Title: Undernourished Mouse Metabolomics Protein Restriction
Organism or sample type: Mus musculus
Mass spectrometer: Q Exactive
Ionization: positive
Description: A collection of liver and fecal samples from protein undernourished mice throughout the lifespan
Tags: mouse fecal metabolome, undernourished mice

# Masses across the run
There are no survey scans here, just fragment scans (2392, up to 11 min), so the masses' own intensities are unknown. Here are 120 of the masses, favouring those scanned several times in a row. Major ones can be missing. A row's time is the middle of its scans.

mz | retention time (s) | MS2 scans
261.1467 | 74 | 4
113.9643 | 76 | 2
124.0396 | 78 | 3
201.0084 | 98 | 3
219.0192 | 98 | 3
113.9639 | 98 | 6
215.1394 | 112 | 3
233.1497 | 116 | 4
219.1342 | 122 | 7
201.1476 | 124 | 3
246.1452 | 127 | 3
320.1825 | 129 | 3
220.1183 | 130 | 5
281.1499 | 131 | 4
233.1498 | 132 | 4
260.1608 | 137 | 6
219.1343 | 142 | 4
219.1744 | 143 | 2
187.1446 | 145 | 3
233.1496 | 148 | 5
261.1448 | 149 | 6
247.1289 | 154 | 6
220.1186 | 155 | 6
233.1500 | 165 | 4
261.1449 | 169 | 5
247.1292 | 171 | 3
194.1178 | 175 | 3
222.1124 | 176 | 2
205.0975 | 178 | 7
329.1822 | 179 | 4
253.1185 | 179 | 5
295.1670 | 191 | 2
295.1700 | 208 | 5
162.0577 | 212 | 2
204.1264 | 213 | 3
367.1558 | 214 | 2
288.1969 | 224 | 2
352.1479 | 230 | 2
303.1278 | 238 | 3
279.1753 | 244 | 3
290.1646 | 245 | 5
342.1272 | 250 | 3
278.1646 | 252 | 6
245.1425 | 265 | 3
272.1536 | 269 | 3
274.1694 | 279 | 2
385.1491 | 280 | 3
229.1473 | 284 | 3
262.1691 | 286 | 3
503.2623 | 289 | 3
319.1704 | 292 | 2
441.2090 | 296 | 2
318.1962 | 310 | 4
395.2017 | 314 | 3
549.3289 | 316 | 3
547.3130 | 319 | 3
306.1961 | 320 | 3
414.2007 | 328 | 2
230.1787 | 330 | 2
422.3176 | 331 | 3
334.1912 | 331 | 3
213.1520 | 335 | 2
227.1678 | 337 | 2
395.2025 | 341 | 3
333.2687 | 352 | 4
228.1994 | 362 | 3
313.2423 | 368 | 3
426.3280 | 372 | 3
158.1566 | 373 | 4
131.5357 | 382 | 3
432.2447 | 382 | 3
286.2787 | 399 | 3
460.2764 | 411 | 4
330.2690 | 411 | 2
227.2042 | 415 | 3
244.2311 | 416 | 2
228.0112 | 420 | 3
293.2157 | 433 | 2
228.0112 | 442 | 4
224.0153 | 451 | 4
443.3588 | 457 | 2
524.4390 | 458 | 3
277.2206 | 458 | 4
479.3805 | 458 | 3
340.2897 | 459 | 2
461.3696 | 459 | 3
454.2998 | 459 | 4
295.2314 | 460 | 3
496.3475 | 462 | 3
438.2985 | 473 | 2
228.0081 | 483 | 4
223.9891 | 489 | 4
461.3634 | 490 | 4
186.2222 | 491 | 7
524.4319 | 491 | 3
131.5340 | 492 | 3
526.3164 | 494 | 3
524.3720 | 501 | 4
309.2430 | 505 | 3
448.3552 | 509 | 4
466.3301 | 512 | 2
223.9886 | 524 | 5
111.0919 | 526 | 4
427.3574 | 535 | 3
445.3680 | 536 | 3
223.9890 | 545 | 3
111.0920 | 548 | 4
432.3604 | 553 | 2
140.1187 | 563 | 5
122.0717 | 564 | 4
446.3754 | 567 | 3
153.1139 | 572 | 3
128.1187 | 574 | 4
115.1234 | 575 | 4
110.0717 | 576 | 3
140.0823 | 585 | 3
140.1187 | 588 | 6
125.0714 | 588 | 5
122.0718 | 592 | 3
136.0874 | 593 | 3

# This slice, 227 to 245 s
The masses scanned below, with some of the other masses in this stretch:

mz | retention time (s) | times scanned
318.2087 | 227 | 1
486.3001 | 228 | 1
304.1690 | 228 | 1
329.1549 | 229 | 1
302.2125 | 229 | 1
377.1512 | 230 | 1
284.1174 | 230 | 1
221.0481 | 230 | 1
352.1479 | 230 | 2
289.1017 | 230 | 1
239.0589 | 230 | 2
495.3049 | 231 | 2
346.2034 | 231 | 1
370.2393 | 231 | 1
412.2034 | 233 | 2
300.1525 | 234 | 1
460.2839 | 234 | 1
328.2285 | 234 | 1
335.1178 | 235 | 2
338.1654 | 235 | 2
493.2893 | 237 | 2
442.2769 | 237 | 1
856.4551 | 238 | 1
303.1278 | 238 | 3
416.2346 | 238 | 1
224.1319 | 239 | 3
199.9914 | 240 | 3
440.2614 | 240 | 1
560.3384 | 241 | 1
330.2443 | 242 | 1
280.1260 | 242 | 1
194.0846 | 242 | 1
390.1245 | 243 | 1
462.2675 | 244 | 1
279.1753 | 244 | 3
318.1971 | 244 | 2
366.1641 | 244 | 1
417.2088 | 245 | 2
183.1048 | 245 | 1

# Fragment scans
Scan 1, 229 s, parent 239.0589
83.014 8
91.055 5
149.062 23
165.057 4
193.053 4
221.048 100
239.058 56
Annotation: The ion is best explained as C11H12ClN2O2+.
Peaks:
  83.014 C4H3O2+
  91.055 C7H7+
  193.053 C10H10ClN2+ (CH2O2 lost)
  221.048 C11H10ClN2O+ (H2O lost)
  239.058 C11H12ClN2O2+ precursor

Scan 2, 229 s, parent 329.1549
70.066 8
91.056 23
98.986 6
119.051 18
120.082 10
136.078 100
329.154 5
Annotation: Best ion formula, uncertain: C15H25N2O4S+.

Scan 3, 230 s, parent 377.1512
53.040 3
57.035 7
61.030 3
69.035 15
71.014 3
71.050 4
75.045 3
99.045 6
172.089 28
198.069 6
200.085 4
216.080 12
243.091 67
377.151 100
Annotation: Candidate ion formulas, none certain: C22H21N2O4+ 0.77. The first would be C22H20N2O4 as [M+H]+. Assuming C22H21N2O4+: assigned product ions: 243.091 C17H11N2+, 216.080 C16H10N+, 99.045 C5H7O2+, 75.045 C3H7O2+, 71.050 C4H7O+, 71.014 C3H3O2+, 69.035 C4H5O+, 61.030 C2H5O2+, 57.035 C3H5O+, 53.040 C4H5+. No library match.

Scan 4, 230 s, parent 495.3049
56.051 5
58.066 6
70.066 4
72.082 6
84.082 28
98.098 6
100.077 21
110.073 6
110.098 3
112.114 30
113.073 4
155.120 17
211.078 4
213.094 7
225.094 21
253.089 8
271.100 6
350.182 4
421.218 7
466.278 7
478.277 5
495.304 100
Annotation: Losses from the precursor: NH3 to 478.277. Candidate ion formulas, none certain: C30H43N2O2S+ 0.51. Assuming C30H43N2O2S+: fragments: 478.277 C30H40NO2S+, 466.278 C29H40NO2S+, 421.218 C27H33O2S+, 225.094 C12H17O2S+, 213.094 C11H17O2S+, 113.073 C5H9N2O+, 112.114 C7H14N+, 110.098 C7H12N+, 100.077 C5H10NO+, 98.098 C6H12N+, 84.082 C5H10N+, 72.082 C4H10N+, 70.066 C4H8N+, 58.066 C3H8N+, 56.051 C3H6N+. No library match.

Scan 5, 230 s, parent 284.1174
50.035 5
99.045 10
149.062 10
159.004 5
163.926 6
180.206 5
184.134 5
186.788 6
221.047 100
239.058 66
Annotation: Losses from the precursor: C2H7N to 239.058. Fragments with one fitting formula: 99.045 C5H7O2+. Candidate ion formulas, none certain: C10H22NO6S+ 0.17. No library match.

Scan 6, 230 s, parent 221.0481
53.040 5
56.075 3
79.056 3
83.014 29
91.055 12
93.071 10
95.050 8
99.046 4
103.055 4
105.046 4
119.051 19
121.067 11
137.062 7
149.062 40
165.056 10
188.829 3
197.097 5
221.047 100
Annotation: Candidate ion formulas, none certain: C8H13O5S+ 0.58. The first would be C8H12O5S as [M+H]+. Assuming C8H13O5S+: fragment formulas: 149.062 C6H13O2S+, 137.062 C5H13O2S+, 121.067 C5H13OS+, 119.051 C5H11OS+, 103.055 C8H7+, 95.050 C6H7O+, 93.071 C7H9+, 91.055 C7H7+, 83.014 C4H3O2+, 79.056 C6H7+, 53.040 C4H5+. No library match.

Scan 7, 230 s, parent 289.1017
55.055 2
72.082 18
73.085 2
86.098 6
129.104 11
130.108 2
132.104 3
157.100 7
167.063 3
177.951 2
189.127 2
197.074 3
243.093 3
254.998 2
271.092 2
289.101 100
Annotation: Losses from the precursor: H2O to 271.092. Fragments with one fitting formula: 129.104 C6H13N2O+, 86.098 C5H12N+, 72.082 C4H10N+, 55.055 C4H7+. Formula: undetermined. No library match.

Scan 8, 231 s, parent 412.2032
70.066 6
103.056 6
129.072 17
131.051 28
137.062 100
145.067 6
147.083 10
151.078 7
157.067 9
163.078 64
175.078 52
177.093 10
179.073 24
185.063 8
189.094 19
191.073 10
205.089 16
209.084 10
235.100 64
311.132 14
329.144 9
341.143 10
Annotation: Fragments with one fitting formula: 103.056 C8H7+, 70.066 C4H8N+. Formula: undetermined. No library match.

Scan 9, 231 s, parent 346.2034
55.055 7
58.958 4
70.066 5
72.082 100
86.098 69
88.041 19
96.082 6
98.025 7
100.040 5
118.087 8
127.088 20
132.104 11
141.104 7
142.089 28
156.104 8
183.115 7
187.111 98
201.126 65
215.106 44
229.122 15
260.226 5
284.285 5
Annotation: Candidate ion formulas, none certain: C20H28NO4+ 0.64. Assuming C20H28NO4+: peaks explained: 229.122 C15H17O2+, 215.106 C14H15O2+, 201.126 C14H17O+, 187.111 C13H15O+, 55.055 C4H7+. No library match.

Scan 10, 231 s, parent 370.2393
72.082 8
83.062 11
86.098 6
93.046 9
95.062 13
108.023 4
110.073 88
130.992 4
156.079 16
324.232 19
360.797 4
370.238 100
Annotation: Losses from the precursor: CH2O2 to 324.232. Fragments with one fitting formula: 95.062 C5H7N2+, 86.098 C5H12N+, 83.062 C4H7N2+, 72.082 C4H10N+. Formula: undetermined. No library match.

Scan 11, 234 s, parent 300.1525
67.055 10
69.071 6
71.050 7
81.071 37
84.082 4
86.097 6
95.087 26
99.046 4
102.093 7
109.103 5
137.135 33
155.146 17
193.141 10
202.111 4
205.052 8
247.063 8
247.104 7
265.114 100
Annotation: Losses from the precursor: H2O + NH3 to 265.114. Fragments with one fitting formula: 102.093 C5H12NO+, 95.087 C7H11+, 86.097 C5H12N+, 81.071 C6H9+, 71.050 C4H7O+, 69.071 C5H9+, 67.055 C5H7+. Formula: undetermined. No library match.

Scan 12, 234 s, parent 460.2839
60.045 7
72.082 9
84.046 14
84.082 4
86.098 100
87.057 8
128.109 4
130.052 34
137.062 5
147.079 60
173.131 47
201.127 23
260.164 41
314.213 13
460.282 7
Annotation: Best ion formula, uncertain: C25H38N3O5+. This ion alone may not settle the call.
Peaks:
  60.045 C2H6NO+
  72.082 C4H10N+
  84.046 C4H6NO+
  84.082 C5H10N+
  86.098 C5H12N+
  87.057 C3H7N2O+
  201.127 C14H17O+
  260.164 C16H22NO2+
  314.213 C20H28NO2+
  460.282 C25H38N3O5+ precursor

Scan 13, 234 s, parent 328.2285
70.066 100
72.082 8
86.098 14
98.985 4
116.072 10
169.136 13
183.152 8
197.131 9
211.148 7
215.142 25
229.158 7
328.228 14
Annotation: Best ion formula, uncertain: C21H30NO2+. This spectrum alone may not be enough to confirm it.
Peaks:
  70.066 C4H8N+
  72.082 C4H10N+
  86.098 C5H12N+
  116.072 C5H10NO2+
  211.148 C16H19+
  215.142 C15H19O+
  229.158 C16H21O+ (C5H9NO lost)
  328.228 C21H30NO2+ precursor
Ranked candidates for C21H29NO2 [M+H]+:
  1-hydroxy-3-methyl-2-[(E)-undec-2-enyl]quinolin-4-one, CCCCCCCCC=CCc1c(C)c(=O)c2ccccc2n1O 0.06
  CCCCCCC=CCCCCc1cc(O)c2ccccc2[n+]1[O-] (in silico) 0.06
  something else 0.88

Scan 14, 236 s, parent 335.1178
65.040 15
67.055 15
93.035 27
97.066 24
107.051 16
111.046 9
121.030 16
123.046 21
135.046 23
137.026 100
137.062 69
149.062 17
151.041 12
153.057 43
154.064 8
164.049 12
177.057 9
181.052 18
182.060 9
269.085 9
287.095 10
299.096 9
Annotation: Fragments with one fitting formula: 97.066 C6H9O+, 67.055 C5H7+, 65.040 C5H5+. Formula: undetermined. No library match.

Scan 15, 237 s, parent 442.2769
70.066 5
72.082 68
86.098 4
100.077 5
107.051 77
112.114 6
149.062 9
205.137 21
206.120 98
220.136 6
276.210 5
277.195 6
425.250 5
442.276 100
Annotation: Fragments with one fitting formula: 112.114 C7H14N+, 100.077 C5H10NO+, 72.082 C4H10N+, 70.066 C4H8N+. Candidate ion formulas, none certain: C22H40N3O4S+ 0.14. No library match.

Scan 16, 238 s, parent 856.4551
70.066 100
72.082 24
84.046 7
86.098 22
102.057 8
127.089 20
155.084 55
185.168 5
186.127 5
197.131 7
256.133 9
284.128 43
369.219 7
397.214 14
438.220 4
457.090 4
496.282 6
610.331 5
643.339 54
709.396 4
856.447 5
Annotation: Fragments with one fitting formula: 102.057 C4H8NO2+, 86.098 C5H12N+, 84.046 C4H6NO+, 72.082 C4H10N+, 70.066 C4H8N+. Formula: undetermined. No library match.

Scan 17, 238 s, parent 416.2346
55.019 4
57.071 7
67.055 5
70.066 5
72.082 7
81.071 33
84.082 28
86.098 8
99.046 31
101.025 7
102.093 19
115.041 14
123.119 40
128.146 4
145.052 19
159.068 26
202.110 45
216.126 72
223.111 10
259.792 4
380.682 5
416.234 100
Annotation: Fragments with one fitting formula: 102.093 C5H12NO+, 99.046 C5H7O2+, 86.098 C5H12N+, 84.082 C5H10N+, 81.071 C6H9+, 72.082 C4H10N+, 70.066 C4H8N+, 67.055 C5H7+, 57.071 C4H9+, 55.019 C3H3O+. Formula: undetermined. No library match.

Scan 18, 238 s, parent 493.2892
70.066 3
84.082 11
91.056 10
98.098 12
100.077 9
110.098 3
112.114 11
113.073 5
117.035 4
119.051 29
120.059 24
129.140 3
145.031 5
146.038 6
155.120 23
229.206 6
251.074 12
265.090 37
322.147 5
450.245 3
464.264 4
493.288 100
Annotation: Fragments with one fitting formula: 113.073 C5H9N2O+, 100.077 C5H10NO+, 98.098 C6H12N+, 84.082 C5H10N+, 70.066 C4H8N+. Formula: undetermined. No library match.

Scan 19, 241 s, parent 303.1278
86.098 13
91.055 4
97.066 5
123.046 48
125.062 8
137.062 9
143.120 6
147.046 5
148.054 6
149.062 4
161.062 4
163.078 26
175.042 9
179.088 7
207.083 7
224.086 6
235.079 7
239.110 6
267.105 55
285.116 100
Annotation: Losses from the precursor: H2O to 285.116, 2 H2O to 267.105. Fragments with one fitting formula: 86.098 C5H12N+. Formula: undetermined. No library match.

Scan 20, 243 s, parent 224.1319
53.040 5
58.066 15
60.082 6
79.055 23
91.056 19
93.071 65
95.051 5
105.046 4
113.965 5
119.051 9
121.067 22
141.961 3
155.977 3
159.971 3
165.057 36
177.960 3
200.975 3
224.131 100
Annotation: Losses from the precursor: C3H9N to 165.057. Candidate ion formulas, none certain: C9H22NO3S+ 0.56. Assuming C9H22NO3S+: peaks explained: 165.057 C6H13O3S+, 95.051 C6H7O+, 93.071 C7H9+, 91.056 C7H7+, 79.055 C6H7+, 60.082 C3H10N+, 58.066 C3H8N+, 53.040 C4H5+. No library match.

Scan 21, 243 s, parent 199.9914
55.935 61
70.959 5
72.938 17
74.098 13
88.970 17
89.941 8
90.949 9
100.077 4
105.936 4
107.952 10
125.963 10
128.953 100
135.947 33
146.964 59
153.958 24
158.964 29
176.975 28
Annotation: Likely inorganic or metal-containing ion.

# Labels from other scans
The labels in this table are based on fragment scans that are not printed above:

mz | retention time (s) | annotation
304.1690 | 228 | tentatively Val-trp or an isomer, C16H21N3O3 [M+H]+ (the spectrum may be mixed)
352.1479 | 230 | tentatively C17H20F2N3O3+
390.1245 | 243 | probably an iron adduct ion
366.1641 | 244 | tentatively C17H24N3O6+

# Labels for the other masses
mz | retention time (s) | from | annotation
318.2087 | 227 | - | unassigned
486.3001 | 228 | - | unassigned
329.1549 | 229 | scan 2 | tentatively C15H25N2O4S+
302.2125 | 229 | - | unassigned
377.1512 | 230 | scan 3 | unassigned
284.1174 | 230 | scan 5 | unassigned
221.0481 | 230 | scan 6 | unassigned
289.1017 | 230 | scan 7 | unassigned
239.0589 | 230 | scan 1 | C11H12ClN2O2+
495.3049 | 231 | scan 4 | unassigned
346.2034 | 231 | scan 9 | unassigned
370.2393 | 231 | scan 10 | unassigned
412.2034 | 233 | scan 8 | unassigned
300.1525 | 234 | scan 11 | unassigned
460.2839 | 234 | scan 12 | tentatively C25H38N3O5+
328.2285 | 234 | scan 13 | tentatively C21H30NO2+
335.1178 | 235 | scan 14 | unassigned
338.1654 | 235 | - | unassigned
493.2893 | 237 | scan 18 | unassigned
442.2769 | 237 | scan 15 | unassigned
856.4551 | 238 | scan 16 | unassigned
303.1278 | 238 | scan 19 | unassigned
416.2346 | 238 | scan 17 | unassigned
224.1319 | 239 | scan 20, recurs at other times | unassigned (perhaps background, or a peak's tail)
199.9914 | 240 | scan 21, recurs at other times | probably an inorganic or metal-containing ion (perhaps background, or a peak's tail)
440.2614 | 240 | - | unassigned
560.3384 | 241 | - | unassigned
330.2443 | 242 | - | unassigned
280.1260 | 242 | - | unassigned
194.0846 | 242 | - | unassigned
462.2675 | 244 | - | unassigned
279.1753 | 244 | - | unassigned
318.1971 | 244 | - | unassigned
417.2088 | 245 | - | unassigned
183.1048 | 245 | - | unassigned